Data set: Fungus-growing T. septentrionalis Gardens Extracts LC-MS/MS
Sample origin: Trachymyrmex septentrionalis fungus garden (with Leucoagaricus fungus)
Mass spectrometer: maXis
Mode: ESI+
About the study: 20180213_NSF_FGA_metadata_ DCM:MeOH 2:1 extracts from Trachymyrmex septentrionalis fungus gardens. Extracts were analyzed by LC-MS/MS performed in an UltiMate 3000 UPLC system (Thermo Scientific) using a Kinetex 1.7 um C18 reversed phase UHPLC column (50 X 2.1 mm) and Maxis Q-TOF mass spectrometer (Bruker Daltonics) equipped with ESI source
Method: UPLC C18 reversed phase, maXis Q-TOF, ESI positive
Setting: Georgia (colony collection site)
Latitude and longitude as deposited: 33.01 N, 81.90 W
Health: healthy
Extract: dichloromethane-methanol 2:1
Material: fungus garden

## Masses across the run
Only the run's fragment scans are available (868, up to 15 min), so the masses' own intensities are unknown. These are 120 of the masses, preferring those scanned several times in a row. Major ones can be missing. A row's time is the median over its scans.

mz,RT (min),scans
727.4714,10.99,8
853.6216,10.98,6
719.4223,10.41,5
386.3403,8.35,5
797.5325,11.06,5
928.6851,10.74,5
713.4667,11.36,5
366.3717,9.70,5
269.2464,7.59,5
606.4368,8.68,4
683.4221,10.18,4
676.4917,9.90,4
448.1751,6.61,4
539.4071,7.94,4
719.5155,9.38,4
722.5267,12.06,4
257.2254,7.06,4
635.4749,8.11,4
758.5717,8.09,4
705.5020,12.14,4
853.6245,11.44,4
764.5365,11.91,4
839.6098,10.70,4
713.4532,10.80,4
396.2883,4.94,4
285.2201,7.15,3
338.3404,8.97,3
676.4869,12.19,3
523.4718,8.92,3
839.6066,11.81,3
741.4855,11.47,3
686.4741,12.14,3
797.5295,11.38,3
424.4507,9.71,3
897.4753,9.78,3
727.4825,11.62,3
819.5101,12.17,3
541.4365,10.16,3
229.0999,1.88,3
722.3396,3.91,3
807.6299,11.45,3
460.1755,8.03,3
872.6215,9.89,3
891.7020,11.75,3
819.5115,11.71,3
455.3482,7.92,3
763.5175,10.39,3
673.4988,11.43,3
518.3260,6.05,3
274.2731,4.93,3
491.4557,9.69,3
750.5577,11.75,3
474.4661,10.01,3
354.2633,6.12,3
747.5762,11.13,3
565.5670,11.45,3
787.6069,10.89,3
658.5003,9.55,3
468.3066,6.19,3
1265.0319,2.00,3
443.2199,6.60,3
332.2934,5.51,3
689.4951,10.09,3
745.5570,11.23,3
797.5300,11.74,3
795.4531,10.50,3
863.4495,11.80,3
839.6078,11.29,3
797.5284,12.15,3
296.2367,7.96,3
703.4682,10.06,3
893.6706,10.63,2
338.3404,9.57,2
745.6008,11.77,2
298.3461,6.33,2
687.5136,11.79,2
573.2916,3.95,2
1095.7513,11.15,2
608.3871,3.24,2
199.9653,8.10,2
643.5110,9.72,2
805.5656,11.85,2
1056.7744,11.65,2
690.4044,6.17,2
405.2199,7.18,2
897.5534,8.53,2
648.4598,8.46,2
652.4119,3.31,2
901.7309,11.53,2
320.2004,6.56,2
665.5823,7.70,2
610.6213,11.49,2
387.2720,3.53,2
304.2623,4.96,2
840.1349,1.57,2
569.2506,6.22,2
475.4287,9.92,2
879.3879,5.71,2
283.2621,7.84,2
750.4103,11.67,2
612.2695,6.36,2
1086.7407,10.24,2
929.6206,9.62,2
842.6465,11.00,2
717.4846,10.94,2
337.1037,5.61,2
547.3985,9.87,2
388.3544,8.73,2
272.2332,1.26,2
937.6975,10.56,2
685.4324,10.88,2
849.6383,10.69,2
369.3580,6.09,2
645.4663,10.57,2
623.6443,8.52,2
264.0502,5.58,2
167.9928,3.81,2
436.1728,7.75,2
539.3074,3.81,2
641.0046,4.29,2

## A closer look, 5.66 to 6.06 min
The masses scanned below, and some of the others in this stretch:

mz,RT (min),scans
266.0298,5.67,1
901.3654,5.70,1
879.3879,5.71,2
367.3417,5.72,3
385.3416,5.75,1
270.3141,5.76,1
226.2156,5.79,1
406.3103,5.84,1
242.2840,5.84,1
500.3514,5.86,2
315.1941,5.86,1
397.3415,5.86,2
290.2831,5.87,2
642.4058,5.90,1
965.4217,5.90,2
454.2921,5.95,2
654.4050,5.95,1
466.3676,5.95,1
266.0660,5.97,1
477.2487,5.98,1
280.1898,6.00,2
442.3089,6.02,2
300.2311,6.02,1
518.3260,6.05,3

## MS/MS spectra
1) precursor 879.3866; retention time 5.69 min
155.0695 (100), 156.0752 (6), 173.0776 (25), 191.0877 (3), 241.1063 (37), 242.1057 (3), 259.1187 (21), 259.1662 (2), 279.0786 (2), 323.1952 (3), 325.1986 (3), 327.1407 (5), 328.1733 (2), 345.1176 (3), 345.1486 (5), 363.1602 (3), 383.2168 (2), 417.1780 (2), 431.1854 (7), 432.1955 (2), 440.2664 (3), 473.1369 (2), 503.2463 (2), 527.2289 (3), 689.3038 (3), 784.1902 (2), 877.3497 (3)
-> Tentatively CC(O)CC(=O)OC(C)CC(=O)OC(C)CC(=O)OC(C)CC(=O)OC(C)CC(=O)OC(C)CC(=O)OC(C)CC(=O)OC(C)CC(=O)OC(C)CC(=O)OC(C)CC(=O)O (C40H62O21, [M+H]+).
Peak formulas, by exact mass: 431.1854: C27H27O5+; 345.1486: C23H21O3+; 327.1407: C23H19O2+; 259.1187: C12H19O6+; 241.1063: C12H17O5+; 155.0695: C8H11O3+
Candidates for C40H62O21 [M+H]+, with the chance of each: CC(O)CC(=O)OC(C)CC(=O)OC(C)CC(=O)OC(C)CC(=O)OC(C)CC(=O)OC(C)CC(=O)OC(C)CC(=O)OC(C)CC(=O)OC(C)CC(=O)OC(C)CC(=O)O, p=0.61; none of these, p=0.39

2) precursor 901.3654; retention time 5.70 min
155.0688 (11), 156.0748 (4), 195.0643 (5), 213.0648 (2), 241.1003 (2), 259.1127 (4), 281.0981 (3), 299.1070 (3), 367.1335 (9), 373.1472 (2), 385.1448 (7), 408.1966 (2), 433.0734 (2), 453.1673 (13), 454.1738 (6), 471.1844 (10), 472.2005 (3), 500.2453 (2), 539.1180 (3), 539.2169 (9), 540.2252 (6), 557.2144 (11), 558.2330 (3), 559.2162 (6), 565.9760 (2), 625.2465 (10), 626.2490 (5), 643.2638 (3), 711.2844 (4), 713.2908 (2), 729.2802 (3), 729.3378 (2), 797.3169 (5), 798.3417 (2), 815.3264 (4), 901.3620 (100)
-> Elutes with scan 1, and together they fit one molecule, C40H62O21, as [M+H]+ there and [M+Na]+ here. Tentatively CC(O)CC(=O)OC(C)CC(=O)OC(C)CC(=O)OC(C)CC(=O)OC(C)CC(=O)OC(C)CC(=O)OC(C)CC(=O)OC(C)CC(=O)OC(C)CC(=O)OC(C)CC(=O)O (C40H62O21, [M+Na]+). Another ion of the same compound would help confirm this.
Peak formulas, by exact mass: 901.3620: C40H62NaO21+ (precursor); 815.3264: C36H56NaO19+ (C4H6O2 lost); 713.2908: C30H49O19+; 559.2162: C27H36NaO11+; 539.1180: C18H28NaO17+; 299.1070: C21H15O2+; 259.1127: C19H15O+; 155.0688: C6H12NaO3+

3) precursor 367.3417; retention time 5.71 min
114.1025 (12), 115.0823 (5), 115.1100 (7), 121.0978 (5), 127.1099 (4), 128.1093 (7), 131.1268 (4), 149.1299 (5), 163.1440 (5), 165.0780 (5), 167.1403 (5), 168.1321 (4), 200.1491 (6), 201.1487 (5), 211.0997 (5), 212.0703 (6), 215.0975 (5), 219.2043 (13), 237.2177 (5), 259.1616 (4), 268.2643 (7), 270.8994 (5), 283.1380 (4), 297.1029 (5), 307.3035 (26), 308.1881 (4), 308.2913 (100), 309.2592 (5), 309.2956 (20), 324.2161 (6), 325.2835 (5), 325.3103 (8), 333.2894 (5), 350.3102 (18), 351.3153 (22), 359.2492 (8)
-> Ion C21H43N4O+, likely [M+H]+ of C21H42N4O; structure open.
Peak formulas, by exact mass: 268.2643: C17H34NO+ (C4H9N3 lost); 114.1025: C5H12N3+

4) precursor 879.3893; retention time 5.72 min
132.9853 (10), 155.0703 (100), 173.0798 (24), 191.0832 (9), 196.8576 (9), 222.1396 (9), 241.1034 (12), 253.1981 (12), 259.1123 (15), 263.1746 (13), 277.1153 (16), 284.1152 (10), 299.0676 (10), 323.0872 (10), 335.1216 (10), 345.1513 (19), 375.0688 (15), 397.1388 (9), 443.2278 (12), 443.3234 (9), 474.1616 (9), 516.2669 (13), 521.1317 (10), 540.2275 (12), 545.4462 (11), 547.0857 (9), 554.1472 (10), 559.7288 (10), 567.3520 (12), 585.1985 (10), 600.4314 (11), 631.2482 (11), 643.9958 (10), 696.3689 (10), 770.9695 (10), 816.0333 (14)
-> Tentatively CC(O)CC(=O)OC(C)CC(=O)OC(C)CC(=O)OC(C)CC(=O)OC(C)CC(=O)OC(C)CC(=O)OC(C)CC(=O)OC(C)CC(=O)OC(C)CC(=O)OC(C)CC(=O)O (C40H62O21, [M+H]+). A better scan would help confirm this.
Peak formulas, by exact mass: 631.2482: C25H43O18+; 585.1985: C23H37O17+; 567.3520: C31H51O9+; 521.1317: C17H29O18+; 443.2278: C22H35O9+; 375.0688: C18H15O9+; 345.1513: C23H21O3+; 259.1123: C19H15O+; 173.0798: C8H13O4+; 155.0703: C8H11O3+
Candidates for C40H62O21 [M+H]+, with the chance of each: CC(O)CC(=O)OC(C)CC(=O)OC(C)CC(=O)OC(C)CC(=O)OC(C)CC(=O)OC(C)CC(=O)OC(C)CC(=O)OC(C)CC(=O)OC(C)CC(=O)OC(C)CC(=O)O, p=0.58; none of these, p=0.42

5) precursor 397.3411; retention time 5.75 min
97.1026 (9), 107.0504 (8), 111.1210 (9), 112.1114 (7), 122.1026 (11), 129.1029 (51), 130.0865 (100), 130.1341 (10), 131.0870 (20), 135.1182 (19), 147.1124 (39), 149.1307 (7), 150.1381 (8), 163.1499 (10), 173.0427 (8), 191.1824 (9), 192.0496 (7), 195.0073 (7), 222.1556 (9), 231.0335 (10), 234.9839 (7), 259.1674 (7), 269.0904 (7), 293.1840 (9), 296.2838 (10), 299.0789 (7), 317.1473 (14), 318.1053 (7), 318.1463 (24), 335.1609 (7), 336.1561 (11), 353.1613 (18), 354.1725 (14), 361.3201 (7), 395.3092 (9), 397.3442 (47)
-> Ion C23H45N2O3+, likely [M+H]+ of C23H44N2O3; structure open.
Peak formulas, by exact mass: 397.3442: C23H45N2O3+ (precursor); 361.3201: C23H41N2O+ (2 H2O lost); 147.1124: C6H15N2O2+; 135.1182: C10H15+; 130.0865: C6H12NO2+; 129.1029: C6H13N2O+; 112.1114: C7H14N+; 107.0504: C7H7O+

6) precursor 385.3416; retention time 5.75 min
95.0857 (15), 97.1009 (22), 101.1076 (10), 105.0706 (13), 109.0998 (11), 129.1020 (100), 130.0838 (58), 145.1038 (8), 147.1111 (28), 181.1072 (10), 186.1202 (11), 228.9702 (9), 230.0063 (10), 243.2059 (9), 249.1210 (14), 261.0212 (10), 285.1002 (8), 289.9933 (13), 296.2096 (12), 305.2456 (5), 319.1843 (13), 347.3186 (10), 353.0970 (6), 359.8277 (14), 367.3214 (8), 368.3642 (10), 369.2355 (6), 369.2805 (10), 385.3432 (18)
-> Ion C22H45N2O3+, likely [M+H]+ of C22H44N2O3; structure open. Much of the strong signal is not assigned to this ion.

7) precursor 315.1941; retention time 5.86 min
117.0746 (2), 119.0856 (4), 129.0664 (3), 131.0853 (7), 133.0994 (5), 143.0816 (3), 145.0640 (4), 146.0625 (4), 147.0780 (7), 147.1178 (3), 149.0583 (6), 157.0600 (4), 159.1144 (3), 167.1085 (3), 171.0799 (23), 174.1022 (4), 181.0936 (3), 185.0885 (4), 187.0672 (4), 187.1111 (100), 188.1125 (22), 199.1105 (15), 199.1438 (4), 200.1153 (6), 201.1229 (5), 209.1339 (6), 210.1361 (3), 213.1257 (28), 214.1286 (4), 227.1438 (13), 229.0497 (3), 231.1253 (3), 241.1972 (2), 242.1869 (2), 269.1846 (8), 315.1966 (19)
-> 1,4a-dimethyl-9-oxo-7-propan-2-yl-3,4,10,10a-tetrahydro-2H-phenanthrene-1-carboxylic acid, C20H26O3, [M+H]+, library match (level 2). SMILES CC(C)c1ccc2c(c1)C(=O)CC1C(C)(C(=O)O)CCCC21C.
Peak formulas, by exact mass: 315.1966: C20H27O3+ (precursor); 227.1438: C16H19O+ (C4H8O2 lost); 209.1339: C16H17+; 199.1105: C14H15O+; 187.1111: C13H15O+; 171.0799: C12H11O+; 147.1178: C11H15+; 145.0640: C10H9O+; 131.0853: C10H11+

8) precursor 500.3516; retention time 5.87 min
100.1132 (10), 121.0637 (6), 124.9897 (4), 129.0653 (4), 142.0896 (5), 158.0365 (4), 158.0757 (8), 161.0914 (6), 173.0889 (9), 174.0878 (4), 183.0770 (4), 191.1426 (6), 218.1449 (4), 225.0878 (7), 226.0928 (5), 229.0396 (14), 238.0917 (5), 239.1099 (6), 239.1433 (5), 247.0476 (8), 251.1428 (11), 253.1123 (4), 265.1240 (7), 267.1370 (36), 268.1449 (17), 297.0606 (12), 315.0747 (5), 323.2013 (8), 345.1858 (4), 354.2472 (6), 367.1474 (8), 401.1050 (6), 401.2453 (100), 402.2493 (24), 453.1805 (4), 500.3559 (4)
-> By mass alone: 161.0914 C6H13N2O3+, 100.1132 C6H14N+.

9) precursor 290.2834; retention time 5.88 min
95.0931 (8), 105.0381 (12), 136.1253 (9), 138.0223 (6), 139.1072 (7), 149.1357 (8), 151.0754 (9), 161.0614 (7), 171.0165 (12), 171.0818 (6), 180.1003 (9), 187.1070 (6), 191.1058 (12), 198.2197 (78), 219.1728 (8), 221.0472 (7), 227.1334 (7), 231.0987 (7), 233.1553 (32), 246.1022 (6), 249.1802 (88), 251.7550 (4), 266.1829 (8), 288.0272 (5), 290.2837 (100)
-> Ion formula probably C20H36N+.

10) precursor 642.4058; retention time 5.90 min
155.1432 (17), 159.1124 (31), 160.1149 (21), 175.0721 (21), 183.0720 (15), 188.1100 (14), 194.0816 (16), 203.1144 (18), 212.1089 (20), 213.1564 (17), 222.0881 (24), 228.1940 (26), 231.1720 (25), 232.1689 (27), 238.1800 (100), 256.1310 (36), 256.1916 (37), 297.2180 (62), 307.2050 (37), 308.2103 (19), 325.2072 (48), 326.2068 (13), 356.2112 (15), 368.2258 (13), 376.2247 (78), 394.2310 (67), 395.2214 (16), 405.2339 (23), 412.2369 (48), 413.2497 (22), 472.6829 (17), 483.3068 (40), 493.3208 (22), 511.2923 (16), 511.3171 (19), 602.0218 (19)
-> Ion C31H56N5O9+, likely [M+H]+ of C31H55N5O9; structure open.
Peak formulas, by exact mass: 413.2497: C17H37N2O9+; 405.2339: C17H33N4O7+; 376.2247: C20H30N3O4+; 368.2258: C16H34NO8+; 326.2068: C16H28N3O4+; 325.2072: C12H29N4O6+; 307.2050: C22H27O+; 297.2180: C16H29N2O3+; 256.1916: C14H26NO3+; 238.1800: C14H24NO2+; 232.1689: C15H22NO+; 231.1720: C11H23N2O3+; 222.0881: C10H12N3O3+; 212.1089: C14H14NO+; 203.1144: C7H15N4O3+; 194.0816: C10H12NO3+; 175.0721: C6H11N2O4+; 159.1124: C7H15N2O2+; 155.1432: C10H19O+
Candidates for C31H55N5O9 [M+H]+, with the chance of each: Stephensiolide D, CCCCCCCCCC(=O)NC1C(=O)NC(CO)C(=O)NC(CO)C(=O)NC(C(C)C)C(=O)NC(C(C)CC)C(=O)OC1C, p=0.44; none of these, p=0.56

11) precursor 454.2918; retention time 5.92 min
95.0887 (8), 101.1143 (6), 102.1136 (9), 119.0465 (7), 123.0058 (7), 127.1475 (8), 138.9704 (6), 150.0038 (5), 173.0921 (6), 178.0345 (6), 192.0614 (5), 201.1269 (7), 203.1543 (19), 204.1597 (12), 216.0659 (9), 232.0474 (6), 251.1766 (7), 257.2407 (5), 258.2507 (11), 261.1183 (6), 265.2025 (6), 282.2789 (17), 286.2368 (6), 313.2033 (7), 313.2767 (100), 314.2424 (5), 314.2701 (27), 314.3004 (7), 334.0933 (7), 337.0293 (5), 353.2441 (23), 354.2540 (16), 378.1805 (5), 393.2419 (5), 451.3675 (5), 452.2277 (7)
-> lysophosphatidylethanolamine; LPE 16:0; C21H44NO7P; [M+H]+.
Peak formulas, by exact mass: 393.2419: C19H38O6P+ (C2H7NO lost); 353.2441: C17H38O5P+; 314.2701: C18H36NO3+; 286.2368: C16H32NO3+; 282.2789: C18H36NO+; 251.1766: C12H28O3P+; 204.1597: C10H22NO3+; 201.1269: C14H17O+; 127.1475: C9H19+

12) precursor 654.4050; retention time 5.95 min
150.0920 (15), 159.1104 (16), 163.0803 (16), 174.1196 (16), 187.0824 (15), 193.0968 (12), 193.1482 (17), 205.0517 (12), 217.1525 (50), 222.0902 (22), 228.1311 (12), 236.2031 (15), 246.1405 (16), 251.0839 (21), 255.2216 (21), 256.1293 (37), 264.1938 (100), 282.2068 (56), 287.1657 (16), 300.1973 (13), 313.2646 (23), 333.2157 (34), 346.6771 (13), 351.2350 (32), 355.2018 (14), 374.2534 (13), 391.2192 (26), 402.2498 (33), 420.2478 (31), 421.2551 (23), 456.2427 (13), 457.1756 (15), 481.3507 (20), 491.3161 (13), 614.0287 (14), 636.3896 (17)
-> Ion C32H56N5O9+, likely [M+H]+ of C32H55N5O9; structure open.
Peak formulas, by exact mass: 491.3161: C30H41N3O3+•; 456.2427: C20H34N5O7+; 421.2551: C19H37N2O8+; 391.2192: C16H31N4O7+; 355.2018: C21H27N2O3+; 313.2646: C21H33N2+; 300.1973: C19H26NO2+; 287.1657: C18H23O3+; 282.2068: C16H28NO3+; 256.1293: C11H18N3O4+; 251.0839: C20H11+; 246.1405: C19H18+•; 228.1311: C5H18N5O5+; 193.0968: C10H13N2O2+; 187.0824: C6H11N4O3+; 150.0920: C9H12NO+
Candidates for C32H55N5O9 [M+H]+, with the chance of each: Stephensiolide E, CCCCCCC=CCCCC(=O)NC1C(=O)NC(CO)C(=O)NC(CO)C(=O)NC(C(C)C)C(=O)NC(C(C)C)C(=O)OC1C, p=0.48; none of these, p=0.52

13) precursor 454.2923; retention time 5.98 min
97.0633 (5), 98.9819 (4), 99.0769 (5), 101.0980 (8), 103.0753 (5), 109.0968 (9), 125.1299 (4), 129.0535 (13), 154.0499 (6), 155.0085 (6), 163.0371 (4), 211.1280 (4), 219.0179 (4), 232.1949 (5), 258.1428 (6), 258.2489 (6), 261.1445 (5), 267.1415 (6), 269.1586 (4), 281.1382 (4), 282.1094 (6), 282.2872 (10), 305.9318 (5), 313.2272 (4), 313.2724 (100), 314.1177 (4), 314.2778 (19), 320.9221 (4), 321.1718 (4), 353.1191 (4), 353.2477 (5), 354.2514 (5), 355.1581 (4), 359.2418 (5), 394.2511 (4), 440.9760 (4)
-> Fragments are those of a lysophosphatidylethanolamine. Mass fits LPE 16:0, C21H44NO7P, as [M+H]+.
Peak formulas, by exact mass: 313.2724: C19H37O3+; 282.1094: C10H21NO6P+; 154.0499: C7H8NO3+; 129.0535: C6H9O3+; 103.0753: C5H11O2+

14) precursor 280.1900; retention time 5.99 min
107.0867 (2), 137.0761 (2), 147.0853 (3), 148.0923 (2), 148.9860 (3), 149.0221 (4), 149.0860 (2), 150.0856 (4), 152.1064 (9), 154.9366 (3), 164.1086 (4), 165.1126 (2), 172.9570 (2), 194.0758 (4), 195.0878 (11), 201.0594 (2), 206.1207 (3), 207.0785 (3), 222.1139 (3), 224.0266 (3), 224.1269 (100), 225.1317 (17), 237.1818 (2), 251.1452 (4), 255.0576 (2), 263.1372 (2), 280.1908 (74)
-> Ion C16H26NO3+, likely [M+H]+ of C16H25NO3; structure open. A better scan would help confirm this.
Peak formulas, by exact mass: 280.1908: C16H26NO3+ (precursor); 224.1269: C12H18NO3+ (C4H8 lost); 195.0878: C10H13NO3+•; 152.1064: C9H14NO+

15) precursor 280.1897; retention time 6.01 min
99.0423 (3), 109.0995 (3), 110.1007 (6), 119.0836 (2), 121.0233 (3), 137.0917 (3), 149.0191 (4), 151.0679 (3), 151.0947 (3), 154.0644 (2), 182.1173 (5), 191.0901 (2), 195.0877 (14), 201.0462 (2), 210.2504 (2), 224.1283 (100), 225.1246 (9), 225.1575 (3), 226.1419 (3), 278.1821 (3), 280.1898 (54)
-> Ion C16H26NO3+, likely [M+H]+ of C16H25NO3; structure open. A better scan would help confirm this.
Peak formulas, by exact mass: 280.1898: C16H26NO3+ (precursor); 224.1283: C12H18NO3+ (C4H8 lost); 195.0877: C10H13NO3+•; 182.1173: C10H16NO2+ (C6H10O lost)

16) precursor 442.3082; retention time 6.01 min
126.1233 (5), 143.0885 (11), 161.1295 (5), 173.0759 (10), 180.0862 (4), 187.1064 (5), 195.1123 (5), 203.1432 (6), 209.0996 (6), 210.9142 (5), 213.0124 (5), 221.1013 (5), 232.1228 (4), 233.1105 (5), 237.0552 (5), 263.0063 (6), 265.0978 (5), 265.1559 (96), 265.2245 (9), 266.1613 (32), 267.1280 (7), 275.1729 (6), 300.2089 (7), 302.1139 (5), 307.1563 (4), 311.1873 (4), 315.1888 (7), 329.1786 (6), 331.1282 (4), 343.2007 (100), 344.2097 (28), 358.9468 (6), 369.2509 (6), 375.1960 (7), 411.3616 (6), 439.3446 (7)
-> Ion formula probably C31H40NO+. A better scan would help confirm this. Much of the strong signal is not assigned to this ion.

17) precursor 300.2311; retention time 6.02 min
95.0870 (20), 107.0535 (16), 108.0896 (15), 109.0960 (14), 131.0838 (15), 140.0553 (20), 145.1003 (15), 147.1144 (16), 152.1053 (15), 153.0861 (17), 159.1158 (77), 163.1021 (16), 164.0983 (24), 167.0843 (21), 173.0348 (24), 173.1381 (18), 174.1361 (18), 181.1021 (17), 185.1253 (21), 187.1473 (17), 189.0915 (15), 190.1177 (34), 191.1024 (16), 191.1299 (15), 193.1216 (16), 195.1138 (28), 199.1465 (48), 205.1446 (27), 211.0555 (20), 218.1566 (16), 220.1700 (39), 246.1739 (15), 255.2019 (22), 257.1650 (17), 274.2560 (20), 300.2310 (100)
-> Ion formula probably C20H30NO+. A better scan would help confirm this. Much of the strong signal is not assigned to this ion.

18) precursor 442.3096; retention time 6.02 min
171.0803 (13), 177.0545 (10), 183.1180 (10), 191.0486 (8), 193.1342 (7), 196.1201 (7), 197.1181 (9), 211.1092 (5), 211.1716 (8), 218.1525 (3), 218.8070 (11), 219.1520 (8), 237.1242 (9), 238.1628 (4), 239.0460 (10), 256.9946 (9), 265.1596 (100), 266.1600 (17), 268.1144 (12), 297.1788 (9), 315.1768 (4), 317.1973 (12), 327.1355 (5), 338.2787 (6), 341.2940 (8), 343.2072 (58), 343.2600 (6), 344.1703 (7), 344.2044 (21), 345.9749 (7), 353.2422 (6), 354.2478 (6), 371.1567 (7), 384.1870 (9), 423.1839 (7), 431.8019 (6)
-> Ion formula probably C31H40NO+. A better scan would help confirm this.
Peak formulas, by exact mass: 343.2072: C25H27O+ (C6H13N lost); 315.1768: C23H23O+; 265.1596: C19H21O+; 183.1180: C14H15+; 171.0803: C12H11O+

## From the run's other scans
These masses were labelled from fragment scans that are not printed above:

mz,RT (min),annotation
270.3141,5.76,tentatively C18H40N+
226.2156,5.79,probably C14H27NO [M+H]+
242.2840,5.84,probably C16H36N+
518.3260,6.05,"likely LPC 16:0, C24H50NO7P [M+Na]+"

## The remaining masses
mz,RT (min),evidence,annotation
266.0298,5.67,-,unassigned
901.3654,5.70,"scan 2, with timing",probably [M+Na]+ of the molecule that gives 879.3879 (C40H62O21)
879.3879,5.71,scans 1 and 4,"tentatively CC(O)CC(=O)OC(C)CC(=O)OC(C)CC(=O)OC(C)CC(=O)OC(C)CC(=O)OC(C)CC(=O)OC(C)CC(=O)OC(C)CC(=O)OC(C)CC(=O)OC(C)CC(=O)O, C40H62O21 [M+H]+"
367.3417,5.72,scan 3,probably C21H42N4O [M+H]+
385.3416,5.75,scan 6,probably C22H44N2O3 [M+H]+ (the spectrum may be mixed)
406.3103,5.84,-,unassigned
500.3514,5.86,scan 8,unassigned
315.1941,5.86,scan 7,"putatively 1,4a-dimethyl-9-oxo-7-propan-2-yl-3,4,10,10a-tetrahydro-2H-phenanthrene-1-carboxylic acid, C20H26O3 [M+H]+"
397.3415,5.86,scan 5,probably C23H44N2O3 [M+H]+
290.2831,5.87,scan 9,tentatively C20H36N+
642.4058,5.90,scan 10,probably C31H55N5O9 [M+H]+
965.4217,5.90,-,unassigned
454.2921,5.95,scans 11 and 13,"LPE 16:0, C21H44NO7P [M+H]+"
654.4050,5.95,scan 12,probably C32H55N5O9 [M+H]+
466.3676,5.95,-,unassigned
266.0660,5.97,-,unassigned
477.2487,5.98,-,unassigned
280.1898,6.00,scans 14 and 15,probably C16H25NO3 [M+H]+
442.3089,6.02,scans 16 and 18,tentatively C31H40NO+ (the spectrum may be mixed)
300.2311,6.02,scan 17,tentatively C20H30NO+ (the spectrum may be mixed)

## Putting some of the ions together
- At 5.71 min, 2 masses probably come from one molecule, tentatively CC(O)CC(=O)OC(C)CC(=O)OC(C)CC(=O)OC(C)CC(=O)OC(C)CC(=O)OC(C)CC(=O)OC(C)CC(=O)OC(C)CC(=O)OC(C)CC(=O)OC(C)CC(=O)O (C40H62O21): 879.3879 [M+H]+ and 901.3654 [M+Na]+.